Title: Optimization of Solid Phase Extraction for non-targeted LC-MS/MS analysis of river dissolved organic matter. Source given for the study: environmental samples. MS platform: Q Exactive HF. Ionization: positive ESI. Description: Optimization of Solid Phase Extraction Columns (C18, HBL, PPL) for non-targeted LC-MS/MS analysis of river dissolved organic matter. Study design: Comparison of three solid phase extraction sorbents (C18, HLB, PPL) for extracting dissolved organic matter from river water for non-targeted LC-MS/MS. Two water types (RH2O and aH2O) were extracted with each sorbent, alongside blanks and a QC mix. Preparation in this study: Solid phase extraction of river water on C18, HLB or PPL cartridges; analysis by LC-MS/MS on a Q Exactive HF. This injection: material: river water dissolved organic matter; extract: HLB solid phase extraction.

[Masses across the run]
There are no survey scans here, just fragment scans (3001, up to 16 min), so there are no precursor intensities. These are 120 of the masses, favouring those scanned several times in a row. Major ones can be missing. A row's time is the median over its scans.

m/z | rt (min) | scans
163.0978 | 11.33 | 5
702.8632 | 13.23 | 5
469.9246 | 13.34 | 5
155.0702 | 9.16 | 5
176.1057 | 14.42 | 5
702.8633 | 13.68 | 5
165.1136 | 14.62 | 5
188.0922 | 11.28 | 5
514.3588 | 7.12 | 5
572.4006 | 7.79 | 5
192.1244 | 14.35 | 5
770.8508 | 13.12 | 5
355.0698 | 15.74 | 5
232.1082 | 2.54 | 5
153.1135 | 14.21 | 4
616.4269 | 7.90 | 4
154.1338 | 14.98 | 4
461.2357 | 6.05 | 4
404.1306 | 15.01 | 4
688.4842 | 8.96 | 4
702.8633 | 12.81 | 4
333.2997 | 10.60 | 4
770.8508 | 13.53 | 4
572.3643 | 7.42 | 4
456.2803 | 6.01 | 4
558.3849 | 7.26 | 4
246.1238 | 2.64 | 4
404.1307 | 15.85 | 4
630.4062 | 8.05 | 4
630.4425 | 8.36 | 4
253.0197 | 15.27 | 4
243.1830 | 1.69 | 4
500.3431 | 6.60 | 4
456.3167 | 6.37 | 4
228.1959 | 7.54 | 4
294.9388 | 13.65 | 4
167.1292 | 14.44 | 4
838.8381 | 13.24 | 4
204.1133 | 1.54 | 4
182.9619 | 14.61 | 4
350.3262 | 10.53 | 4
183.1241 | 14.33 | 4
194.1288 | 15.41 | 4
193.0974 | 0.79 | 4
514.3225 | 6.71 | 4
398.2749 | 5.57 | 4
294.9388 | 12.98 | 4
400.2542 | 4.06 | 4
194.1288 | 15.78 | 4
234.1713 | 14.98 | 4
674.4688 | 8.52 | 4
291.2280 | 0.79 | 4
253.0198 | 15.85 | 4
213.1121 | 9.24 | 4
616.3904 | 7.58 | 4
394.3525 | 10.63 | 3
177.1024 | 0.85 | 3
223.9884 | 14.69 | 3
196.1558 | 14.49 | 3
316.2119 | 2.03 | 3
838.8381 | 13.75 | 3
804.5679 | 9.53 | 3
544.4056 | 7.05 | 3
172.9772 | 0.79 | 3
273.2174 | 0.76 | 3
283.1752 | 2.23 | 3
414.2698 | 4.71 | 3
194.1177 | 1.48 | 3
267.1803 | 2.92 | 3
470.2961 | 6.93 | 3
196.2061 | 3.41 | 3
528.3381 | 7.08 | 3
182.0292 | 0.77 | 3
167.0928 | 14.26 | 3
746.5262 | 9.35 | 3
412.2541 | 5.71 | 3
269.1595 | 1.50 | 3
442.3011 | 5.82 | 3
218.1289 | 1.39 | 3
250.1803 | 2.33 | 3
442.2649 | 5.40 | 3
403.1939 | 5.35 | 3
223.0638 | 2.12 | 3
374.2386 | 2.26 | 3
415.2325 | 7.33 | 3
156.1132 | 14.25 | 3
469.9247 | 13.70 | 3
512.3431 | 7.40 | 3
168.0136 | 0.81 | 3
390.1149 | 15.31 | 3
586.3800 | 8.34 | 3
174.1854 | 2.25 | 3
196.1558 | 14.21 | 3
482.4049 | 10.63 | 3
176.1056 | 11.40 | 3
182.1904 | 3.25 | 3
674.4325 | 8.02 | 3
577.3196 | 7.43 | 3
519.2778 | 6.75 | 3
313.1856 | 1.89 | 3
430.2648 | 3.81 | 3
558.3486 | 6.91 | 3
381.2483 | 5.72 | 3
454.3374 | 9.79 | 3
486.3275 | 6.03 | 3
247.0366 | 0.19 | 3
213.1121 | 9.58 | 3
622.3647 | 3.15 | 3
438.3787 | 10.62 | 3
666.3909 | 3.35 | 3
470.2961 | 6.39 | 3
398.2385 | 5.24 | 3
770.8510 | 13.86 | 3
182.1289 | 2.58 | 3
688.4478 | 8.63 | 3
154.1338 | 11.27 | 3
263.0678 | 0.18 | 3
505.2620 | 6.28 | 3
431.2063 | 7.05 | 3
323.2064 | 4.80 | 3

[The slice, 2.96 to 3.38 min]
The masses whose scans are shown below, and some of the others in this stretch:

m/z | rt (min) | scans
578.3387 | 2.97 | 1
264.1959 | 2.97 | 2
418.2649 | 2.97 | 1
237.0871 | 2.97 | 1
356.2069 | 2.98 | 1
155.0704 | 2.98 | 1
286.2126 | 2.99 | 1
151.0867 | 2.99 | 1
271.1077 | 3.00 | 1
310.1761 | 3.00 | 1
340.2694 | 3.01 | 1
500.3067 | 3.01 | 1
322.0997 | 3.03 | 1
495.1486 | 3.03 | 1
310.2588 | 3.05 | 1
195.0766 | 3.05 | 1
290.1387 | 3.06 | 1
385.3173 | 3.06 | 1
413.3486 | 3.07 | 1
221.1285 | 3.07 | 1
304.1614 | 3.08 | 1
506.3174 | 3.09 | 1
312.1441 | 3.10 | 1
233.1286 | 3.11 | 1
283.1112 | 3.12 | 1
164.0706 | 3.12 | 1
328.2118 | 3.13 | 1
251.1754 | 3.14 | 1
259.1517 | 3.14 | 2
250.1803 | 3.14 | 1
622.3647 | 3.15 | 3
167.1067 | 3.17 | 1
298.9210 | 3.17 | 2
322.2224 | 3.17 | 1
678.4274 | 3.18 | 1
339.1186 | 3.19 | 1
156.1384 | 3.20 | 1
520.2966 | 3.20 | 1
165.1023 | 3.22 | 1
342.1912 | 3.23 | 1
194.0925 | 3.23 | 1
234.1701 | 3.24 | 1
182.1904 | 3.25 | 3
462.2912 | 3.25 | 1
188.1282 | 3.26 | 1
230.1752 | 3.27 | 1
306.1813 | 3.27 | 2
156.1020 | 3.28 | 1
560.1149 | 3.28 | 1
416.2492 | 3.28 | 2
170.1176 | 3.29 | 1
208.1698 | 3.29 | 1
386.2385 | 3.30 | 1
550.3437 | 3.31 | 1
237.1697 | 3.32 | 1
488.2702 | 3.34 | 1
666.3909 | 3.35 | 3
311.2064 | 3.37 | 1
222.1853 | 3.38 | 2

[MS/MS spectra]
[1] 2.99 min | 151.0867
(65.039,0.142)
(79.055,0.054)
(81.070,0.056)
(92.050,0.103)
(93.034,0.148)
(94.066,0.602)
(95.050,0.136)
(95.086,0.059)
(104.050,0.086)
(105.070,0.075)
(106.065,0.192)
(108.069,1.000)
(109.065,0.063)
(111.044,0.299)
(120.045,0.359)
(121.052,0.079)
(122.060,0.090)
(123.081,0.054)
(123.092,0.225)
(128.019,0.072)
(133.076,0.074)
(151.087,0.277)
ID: Composition C8H11N2O+; not identified further.
Assigned peaks:
65.039: C5H5+ loss of C3H6N2O
79.055: C6H7+ loss of C2H4N2O
81.070: C6H9+ loss of C2H2N2O
92.050: C6H6N+ loss of C2H5NO
93.034: C6H5O+ loss of C2H6N2
94.066: C6H8N+ loss of C2H3NO
95.050: C6H7O+ loss of C2H4N2
95.086: C7H11+ loss of CN2O
104.050: C7H6N+ loss of CH5NO
106.065: C7H8N+ loss of CH3NO
108.069: C6H8N2+•
109.065: C7H9O+ loss of CH2N2
120.045: C7H6NO+ loss of CH5N
122.060: C7H8NO+ loss of CH3N
123.092: C7H11N2+ loss of CO
133.076: C8H9N2+ loss of H2O
151.087: C8H11N2O+ (precursor)

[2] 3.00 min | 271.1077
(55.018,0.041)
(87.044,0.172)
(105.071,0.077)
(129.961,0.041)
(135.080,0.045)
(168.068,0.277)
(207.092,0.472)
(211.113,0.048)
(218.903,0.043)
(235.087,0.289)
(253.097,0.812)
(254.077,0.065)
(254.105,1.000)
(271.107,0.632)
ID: C15H15N2O3+; most likely C15H14N2O3 as [M+H]+. No structure assigned.
Assigned peaks:
55.018: C3H3O+
87.044: C4H7O2+
105.071: C8H9+
135.080: C9H11O+
168.068: C11H8N2+•
207.092: C14H11N2+ loss of CH2O2 + H2O
235.087: C15H11N2O+ loss of 2 H2O
253.097: C15H13N2O2+ loss of H2O
254.105: C15H14N2O2+•
271.107: C15H15N2O3+ (precursor)

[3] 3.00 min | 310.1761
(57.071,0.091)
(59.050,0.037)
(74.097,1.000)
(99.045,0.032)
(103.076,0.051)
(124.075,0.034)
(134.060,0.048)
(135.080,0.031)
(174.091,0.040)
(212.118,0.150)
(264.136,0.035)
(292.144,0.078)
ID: C15H24N3O4+; most likely C15H23N3O4 as [M+H]+. No structure assigned.
Assigned peaks:
57.071: C4H9+
74.097: C4H12N+
103.076: C5H11O2+
134.060: C8H8NO+
174.091: C11H12NO+
212.118: C13H14N3+

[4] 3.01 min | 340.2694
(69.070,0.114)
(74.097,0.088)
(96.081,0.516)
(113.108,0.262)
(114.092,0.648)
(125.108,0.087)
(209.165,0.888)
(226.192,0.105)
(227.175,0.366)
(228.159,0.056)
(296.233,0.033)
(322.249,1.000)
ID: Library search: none. No formula scored well. Fragments with one fitting formula: 125.108 C7H13N2+, 114.092 C6H12NO+, 113.108 C6H13N2+, 96.081 C6H10N+, 74.097 C4H12N+.

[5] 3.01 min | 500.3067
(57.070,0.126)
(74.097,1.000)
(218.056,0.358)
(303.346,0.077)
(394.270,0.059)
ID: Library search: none. No formula scored well. Fragments with one fitting formula: 74.097 C4H12N+, 57.070 C4H9+.

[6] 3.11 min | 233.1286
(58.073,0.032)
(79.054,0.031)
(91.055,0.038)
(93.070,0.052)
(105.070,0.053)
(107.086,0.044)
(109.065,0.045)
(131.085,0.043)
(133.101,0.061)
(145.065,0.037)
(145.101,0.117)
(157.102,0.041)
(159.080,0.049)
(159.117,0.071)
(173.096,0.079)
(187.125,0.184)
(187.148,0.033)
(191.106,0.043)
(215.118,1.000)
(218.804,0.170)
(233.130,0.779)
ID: C13H17N2O2+; most likely C13H16N2O2 as [M+H]+. No structure assigned. This scan alone may not settle the call.
Assigned peaks:
93.070: C7H9+
105.070: C8H9+
107.086: C8H11+
109.065: C7H9O+
131.085: C10H11+
133.101: C10H13+
145.101: C11H13+ loss of C2H4N2O2
157.102: C12H13+ loss of CH4N2O2
159.080: C11H11O+ loss of C2H6N2O
159.117: C12H15+ loss of CH2N2O2
173.096: C12H13O+ loss of CH4N2O
215.118: C13H15N2O+ loss of H2O
233.130: C13H17N2O2+ (precursor)

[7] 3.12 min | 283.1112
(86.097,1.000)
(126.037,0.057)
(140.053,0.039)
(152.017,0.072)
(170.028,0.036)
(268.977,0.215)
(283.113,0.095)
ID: C13H19N2O3S+; most likely C13H18N2O3S as [M+H]+. No structure assigned.
Assigned peaks:
86.097: C5H12N+
126.037: C6H8NS+
152.017: C7H6NOS+
283.113: C13H19N2O3S+ (precursor)

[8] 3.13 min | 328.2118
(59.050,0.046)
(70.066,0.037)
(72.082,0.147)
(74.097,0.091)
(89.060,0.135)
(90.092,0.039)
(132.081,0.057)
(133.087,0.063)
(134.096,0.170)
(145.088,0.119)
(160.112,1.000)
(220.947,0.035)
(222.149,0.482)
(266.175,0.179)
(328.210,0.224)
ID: Composition C17H30NO5+; not identified further. Likely class: Benzene and substituted derivatives.
Assigned peaks:
59.050: C3H7O+
72.082: C4H10N+
74.097: C4H12N+
132.081: C9H10N+
134.096: C9H12N+
145.088: C10H11N+•
160.112: C11H14N+
222.149: C13H20NO2+
266.175: C15H24NO3+ loss of C2H6O2
328.210: C17H30NO5+ (precursor)

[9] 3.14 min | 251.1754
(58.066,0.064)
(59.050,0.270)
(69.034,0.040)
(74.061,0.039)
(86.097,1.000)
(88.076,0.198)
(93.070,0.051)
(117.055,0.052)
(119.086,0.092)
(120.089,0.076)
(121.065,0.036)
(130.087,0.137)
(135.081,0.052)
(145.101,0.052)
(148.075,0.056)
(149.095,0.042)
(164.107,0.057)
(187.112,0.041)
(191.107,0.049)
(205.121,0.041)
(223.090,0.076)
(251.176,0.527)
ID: C14H23N2O2+; most likely C14H22N2O2 as [M+H]+. No structure assigned.
Assigned peaks:
58.066: C3H8N+
59.050: C3H7O+
69.034: C4H5O+
86.097: C5H12N+
88.076: C4H10NO+
93.070: C7H9+
119.086: C9H11+
130.087: C6H12NO2+
135.081: C9H11O+
145.101: C11H13+
148.075: C9H10NO+
164.107: C10H14NO+ loss of C4H9NO
187.112: C13H15O+
191.107: C12H15O2+ loss of C2H8N2
251.176: C14H23N2O2+ (precursor)
Structure candidates for C14H22N2O2 [M+H]+, most likely first:
Lidocaine-N-Oxide, CC[N+]([O-])(CC)CC(=O)Nc1c(C)cccc1C 0.44
3-Hydroxylidocaine, CCN(CC)CC(=O)Nc1c(C)ccc(O)c1C 0.03
something else 0.53

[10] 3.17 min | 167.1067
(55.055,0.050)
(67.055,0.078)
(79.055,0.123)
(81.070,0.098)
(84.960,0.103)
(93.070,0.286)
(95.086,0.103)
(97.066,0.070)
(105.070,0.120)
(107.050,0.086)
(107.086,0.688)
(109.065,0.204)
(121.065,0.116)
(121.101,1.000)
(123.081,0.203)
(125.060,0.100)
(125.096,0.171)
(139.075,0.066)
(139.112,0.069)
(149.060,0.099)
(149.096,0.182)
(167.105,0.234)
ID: C10H15O2+; most likely C10H14O2 as [M+H]+. No structure assigned.
Assigned peaks:
55.055: C4H7+
67.055: C5H7+
79.055: C6H7+ loss of C4H8O2
81.070: C6H9+ loss of C4H6O2
93.070: C7H9+ loss of C3H6O2
95.086: C7H11+ loss of C3H4O2
97.066: C6H9O+ loss of C4H6O
105.070: C8H9+ loss of C2H6O2
107.050: C7H7O+ loss of C3H8O
107.086: C8H11+ loss of C2H4O2
109.065: C7H9O+ loss of C3H6O
121.065: C8H9O+ loss of C2H6O
121.101: C9H13+ loss of CH2O2
123.081: C8H11O+ loss of C2H4O
125.060: C7H9O2+ loss of C3H6
125.096: C8H13O+ loss of C2H2O
139.112: C9H15O+ loss of CO
149.096: C10H13O+ loss of H2O

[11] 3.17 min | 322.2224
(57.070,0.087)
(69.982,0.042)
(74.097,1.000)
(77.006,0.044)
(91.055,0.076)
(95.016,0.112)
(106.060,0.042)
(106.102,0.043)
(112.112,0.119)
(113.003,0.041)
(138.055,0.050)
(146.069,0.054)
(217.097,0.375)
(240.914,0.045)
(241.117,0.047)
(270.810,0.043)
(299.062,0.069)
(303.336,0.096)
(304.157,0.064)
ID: Composition C15H32NO6+; not identified further. This scan alone may not settle the call.
Assigned peaks:
57.070: C4H9+
74.097: C4H12N+
91.055: C7H7+
112.112: C7H14N+
138.055: C7H8NO2+

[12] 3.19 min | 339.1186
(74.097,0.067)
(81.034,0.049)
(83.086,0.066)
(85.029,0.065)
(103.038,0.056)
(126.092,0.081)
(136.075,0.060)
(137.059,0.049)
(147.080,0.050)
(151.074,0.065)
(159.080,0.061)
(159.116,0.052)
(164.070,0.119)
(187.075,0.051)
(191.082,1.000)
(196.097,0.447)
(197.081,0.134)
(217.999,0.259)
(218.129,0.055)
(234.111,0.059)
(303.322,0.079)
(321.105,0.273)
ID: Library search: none. Ranked ion formulas (unconfirmed): C15H19N2O7+ 0.86. Top candidate: [M+H]+ of C15H18N2O7. Under C15H19N2O7+: peaks explained: 197.081 C10H13O4+, 196.097 C10H14NO3+, 191.082 C10H11N2O2+, 187.075 C12H11O2+, 164.070 C9H10NO2+, 159.116 C12H15+, 159.080 C11H11O+, 147.080 C10H11O+, 137.059 C8H9O2+, 136.075 C8H10NO+, 126.092 C7H12NO+, 103.038 C4H7O3+, 85.029 C4H5O2+, 83.086 C6H11+, 81.034 C5H5O+, 74.097 C4H12N+.

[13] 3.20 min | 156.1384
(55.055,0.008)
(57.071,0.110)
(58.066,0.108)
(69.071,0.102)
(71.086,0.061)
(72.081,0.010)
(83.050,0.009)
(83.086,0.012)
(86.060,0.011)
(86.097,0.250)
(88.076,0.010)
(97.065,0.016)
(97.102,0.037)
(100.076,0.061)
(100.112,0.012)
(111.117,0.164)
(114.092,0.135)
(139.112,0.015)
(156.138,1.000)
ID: Composition C9H18NO+; not identified further.
Assigned peaks:
57.071: C4H9+ loss of C5H9NO
58.066: C3H8N+ loss of C6H10O
69.071: C5H9+ loss of C4H9NO
71.086: C5H11+ loss of C4H7NO
72.081: C4H10N+ loss of C5H8O
83.086: C6H11+ loss of C3H7NO
86.060: C4H8NO+ loss of C5H10
86.097: C5H12N+ loss of C4H6O
88.076: C4H10NO+ loss of C5H8
97.065: C6H9O+ loss of C3H9N
97.102: C7H13+ loss of C2H5NO
100.076: C5H10NO+ loss of C4H8
100.112: C6H14N+ loss of C3H4O
111.117: C8H15+ loss of CH3NO
114.092: C6H12NO+ loss of C3H6
139.112: C9H15O+ loss of NH3
156.138: C9H18NO+ (precursor)

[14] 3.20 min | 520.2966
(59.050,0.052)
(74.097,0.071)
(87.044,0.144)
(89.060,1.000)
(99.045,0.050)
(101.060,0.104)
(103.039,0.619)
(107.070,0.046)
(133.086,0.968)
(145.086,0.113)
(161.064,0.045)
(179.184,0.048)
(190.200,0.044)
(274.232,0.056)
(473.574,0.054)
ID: C21H46NO13+; most likely C21H42O13 as [M+NH4]+. No structure assigned.
Assigned peaks:
59.050: C3H7O+
87.044: C4H7O2+
89.060: C4H9O2+
99.045: C5H7O2+
101.060: C5H9O2+
103.039: C4H7O3+
107.070: C4H11O3+
133.086: C6H13O3+
145.086: C7H13O3+

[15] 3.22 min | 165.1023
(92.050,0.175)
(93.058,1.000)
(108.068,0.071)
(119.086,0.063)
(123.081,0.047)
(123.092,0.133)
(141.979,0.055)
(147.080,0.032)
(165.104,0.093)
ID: C9H13N2O+; most likely C9H12N2O as [M+H]+. No structure assigned. Likely class: Benzene and substituted derivatives.
Assigned peaks:
92.050: C6H6N+ loss of C3H7NO
93.058: C6H7N+•
123.081: C8H11O+ loss of CH2N2
123.092: C7H11N2+ loss of C2H2O
165.104: C9H13N2O+ (precursor)
Structure candidates for C9H12N2O [M+H]+, most likely first:
N-methyl-N'-phenylacetohydrazide, CC(=O)N(C)Nc1ccccc1 0.48
something else 0.52

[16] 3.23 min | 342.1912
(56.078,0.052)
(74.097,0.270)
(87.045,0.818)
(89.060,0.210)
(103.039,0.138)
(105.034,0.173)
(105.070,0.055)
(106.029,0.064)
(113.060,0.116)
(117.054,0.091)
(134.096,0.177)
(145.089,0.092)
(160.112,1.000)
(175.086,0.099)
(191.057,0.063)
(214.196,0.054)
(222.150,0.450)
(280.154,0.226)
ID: Best ion formula, uncertain: C17H28NO6+.
Assigned peaks:
74.097: C4H12N+
87.045: C4H7O2+
89.060: C4H9O2+
103.039: C4H7O3+
105.034: C7H5O+
105.070: C8H9+
106.029: C6H4NO+
113.060: C6H9O2+
117.054: C5H9O3+
134.096: C9H12N+
160.112: C11H14N+
222.150: C13H20NO2+
280.154: C15H22NO4+ loss of C2H6O2

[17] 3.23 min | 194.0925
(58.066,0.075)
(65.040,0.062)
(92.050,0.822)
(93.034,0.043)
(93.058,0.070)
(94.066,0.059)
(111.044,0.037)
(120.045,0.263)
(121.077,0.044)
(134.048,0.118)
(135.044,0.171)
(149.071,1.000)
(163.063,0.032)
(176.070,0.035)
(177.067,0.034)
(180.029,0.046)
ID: Composition C9H12N3O2+; not identified further.
Assigned peaks:
58.066: C3H8N+
65.040: C5H5+
92.050: C6H6N+
93.034: C6H5O+
94.066: C6H8N+
120.045: C7H6NO+ loss of C2H6N2O
121.077: C7H9N2+ loss of C2H3NO2
134.048: C7H6N2O+•
135.044: C8H7O2+ loss of CH5N3
149.071: C8H9N2O+ loss of CH3NO

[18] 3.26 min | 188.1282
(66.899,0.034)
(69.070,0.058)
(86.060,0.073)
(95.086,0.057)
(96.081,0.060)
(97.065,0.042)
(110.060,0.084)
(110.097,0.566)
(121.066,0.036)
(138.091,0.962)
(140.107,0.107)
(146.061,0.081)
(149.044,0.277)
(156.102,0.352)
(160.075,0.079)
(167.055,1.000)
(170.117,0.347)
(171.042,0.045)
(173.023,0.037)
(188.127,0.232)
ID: Composition C9H18NO3+; not identified further. May be an in-source fragment.
Assigned peaks:
69.070: C5H9+
86.060: C4H8NO+
95.086: C7H11+ loss of C2H7NO3
96.081: C6H10N+ loss of C3H8O3
97.065: C6H9O+ loss of C3H9NO2
110.060: C6H8NO+
110.097: C7H12N+ loss of C2H6O3
138.091: C8H12NO+
140.107: C8H14NO+ loss of CH4O2
156.102: C8H14NO2+ loss of CH4O
170.117: C9H16NO2+ loss of H2O
188.127: C9H18NO3+ (precursor)

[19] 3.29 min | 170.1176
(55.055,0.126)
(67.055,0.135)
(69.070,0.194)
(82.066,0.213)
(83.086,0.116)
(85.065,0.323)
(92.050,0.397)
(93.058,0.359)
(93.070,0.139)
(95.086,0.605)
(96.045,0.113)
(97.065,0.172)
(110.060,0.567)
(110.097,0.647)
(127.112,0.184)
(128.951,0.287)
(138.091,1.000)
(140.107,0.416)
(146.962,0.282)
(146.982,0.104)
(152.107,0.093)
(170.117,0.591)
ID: Composition C9H16NO2+; not identified further.
Assigned peaks:
55.055: C4H7+
67.055: C5H7+
69.070: C5H9+
82.066: C5H8N+ loss of C4H8O2
83.086: C6H11+ loss of C3H5NO2
85.065: C5H9O+ loss of C4H7NO
92.050: C6H6N+
93.058: C6H7N+•
93.070: C7H9+ loss of C2H7NO2
95.086: C7H11+ loss of C2H5NO2
96.045: C5H6NO+ loss of C4H10O
97.065: C6H9O+ loss of C3H7NO
110.060: C6H8NO+ loss of C3H8O
110.097: C7H12N+ loss of C2H4O2
127.112: C8H15O+ loss of HNCO
138.091: C8H12NO+ loss of CH4O
140.107: C8H14NO+ loss of CH2O
152.107: C9H14NO+ loss of H2O
170.117: C9H16NO2+ (precursor)

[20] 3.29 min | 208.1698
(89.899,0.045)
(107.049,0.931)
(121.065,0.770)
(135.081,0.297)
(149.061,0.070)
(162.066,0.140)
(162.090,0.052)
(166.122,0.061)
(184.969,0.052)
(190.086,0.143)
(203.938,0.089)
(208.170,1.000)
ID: Composition C13H22NO+; not identified further. Likely class: Benzene and substituted derivatives.
Assigned peaks:
107.049: C7H7O+
121.065: C8H9O+ loss of C5H13N
135.081: C9H11O+ loss of C4H11N
166.122: C10H16NO+ loss of C3H6
208.170: C13H22NO+ (precursor)

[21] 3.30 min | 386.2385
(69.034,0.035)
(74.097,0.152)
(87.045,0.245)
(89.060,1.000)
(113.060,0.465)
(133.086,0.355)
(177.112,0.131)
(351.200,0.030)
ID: C16H36NO9+; most likely C16H32O9 as [M+NH4]+. No structure assigned.
Assigned peaks:
87.045: C4H7O2+
89.060: C4H9O2+
113.060: C6H9O2+
133.086: C6H13O3+
177.112: C8H17O4+

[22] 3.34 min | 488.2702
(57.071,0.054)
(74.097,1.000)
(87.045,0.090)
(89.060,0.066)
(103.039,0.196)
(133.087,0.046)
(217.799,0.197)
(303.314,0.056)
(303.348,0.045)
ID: Best ion formula, uncertain: C20H42NO12+. The call may need more than this one scan.
Assigned peaks:
57.071: C4H9+
87.045: C4H7O2+
89.060: C4H9O2+
103.039: C4H7O3+
133.087: C6H13O3+

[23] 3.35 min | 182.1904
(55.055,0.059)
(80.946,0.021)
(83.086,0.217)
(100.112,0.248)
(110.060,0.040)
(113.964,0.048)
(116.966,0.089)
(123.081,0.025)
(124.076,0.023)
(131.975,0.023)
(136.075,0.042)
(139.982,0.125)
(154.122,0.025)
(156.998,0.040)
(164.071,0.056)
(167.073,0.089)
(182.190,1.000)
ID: Composition C12H24N+; not identified further.

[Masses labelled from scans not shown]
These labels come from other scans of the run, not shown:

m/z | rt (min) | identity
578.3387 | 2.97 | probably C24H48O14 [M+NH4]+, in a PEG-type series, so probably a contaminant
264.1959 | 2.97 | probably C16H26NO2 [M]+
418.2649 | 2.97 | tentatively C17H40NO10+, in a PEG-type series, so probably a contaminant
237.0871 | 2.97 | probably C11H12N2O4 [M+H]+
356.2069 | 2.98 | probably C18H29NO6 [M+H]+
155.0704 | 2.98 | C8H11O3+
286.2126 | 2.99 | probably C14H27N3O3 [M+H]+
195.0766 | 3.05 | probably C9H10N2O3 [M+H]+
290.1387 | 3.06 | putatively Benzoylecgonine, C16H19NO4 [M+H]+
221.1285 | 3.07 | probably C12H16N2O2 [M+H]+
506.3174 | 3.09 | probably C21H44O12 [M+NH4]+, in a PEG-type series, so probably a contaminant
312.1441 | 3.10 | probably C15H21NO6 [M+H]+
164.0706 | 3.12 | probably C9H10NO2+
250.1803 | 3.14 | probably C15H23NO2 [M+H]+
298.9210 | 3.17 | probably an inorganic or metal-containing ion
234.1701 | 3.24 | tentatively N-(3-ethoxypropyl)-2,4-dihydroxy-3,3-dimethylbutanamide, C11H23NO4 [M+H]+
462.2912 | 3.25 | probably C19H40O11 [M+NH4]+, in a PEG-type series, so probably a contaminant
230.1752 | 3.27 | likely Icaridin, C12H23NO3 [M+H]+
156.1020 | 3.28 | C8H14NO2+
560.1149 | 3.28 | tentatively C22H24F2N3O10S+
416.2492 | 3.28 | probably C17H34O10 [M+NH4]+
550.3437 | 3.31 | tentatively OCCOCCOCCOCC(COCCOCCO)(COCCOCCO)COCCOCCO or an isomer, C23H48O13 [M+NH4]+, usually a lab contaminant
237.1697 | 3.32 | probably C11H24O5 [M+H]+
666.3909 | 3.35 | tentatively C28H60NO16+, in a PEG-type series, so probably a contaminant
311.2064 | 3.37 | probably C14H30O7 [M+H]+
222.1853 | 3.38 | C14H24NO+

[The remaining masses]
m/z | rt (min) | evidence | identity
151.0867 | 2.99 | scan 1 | C8H11N2O+
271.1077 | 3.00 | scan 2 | probably C15H14N2O3 [M+H]+
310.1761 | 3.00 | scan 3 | probably C15H23N3O4 [M+H]+
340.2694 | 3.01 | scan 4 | unknown
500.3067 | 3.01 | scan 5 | unknown
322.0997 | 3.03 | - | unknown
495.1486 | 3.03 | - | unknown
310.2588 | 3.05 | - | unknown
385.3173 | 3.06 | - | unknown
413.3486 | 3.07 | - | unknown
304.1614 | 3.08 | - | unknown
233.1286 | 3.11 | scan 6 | probably C13H16N2O2 [M+H]+
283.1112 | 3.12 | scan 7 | probably C13H18N2O3S [M+H]+
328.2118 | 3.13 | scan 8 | C17H30NO5+
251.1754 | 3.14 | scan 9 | probably C14H22N2O2 [M+H]+
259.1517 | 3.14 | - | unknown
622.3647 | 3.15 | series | likely a PEG-type polymer or detergent, one of a series 44.026 Da apart in neutral mass
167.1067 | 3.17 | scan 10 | probably C10H14O2 [M+H]+
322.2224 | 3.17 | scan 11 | probably C15H32NO6+
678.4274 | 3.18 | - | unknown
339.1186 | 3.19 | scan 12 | unknown
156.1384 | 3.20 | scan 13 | C9H18NO+
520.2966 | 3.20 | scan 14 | probably C21H42O13 [M+NH4]+
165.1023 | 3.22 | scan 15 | probably C9H12N2O [M+H]+
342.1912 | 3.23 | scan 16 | tentatively C17H28NO6+
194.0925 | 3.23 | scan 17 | C9H12N3O2+
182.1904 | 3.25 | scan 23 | probably C12H24N+
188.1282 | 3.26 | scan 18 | C9H18NO3+
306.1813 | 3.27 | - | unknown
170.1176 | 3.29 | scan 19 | C9H16NO2+
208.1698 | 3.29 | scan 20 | C13H22NO+
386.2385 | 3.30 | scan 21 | probably C16H32O9 [M+NH4]+, in a PEG-type series, so probably a contaminant
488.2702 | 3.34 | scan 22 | tentatively C20H42NO12+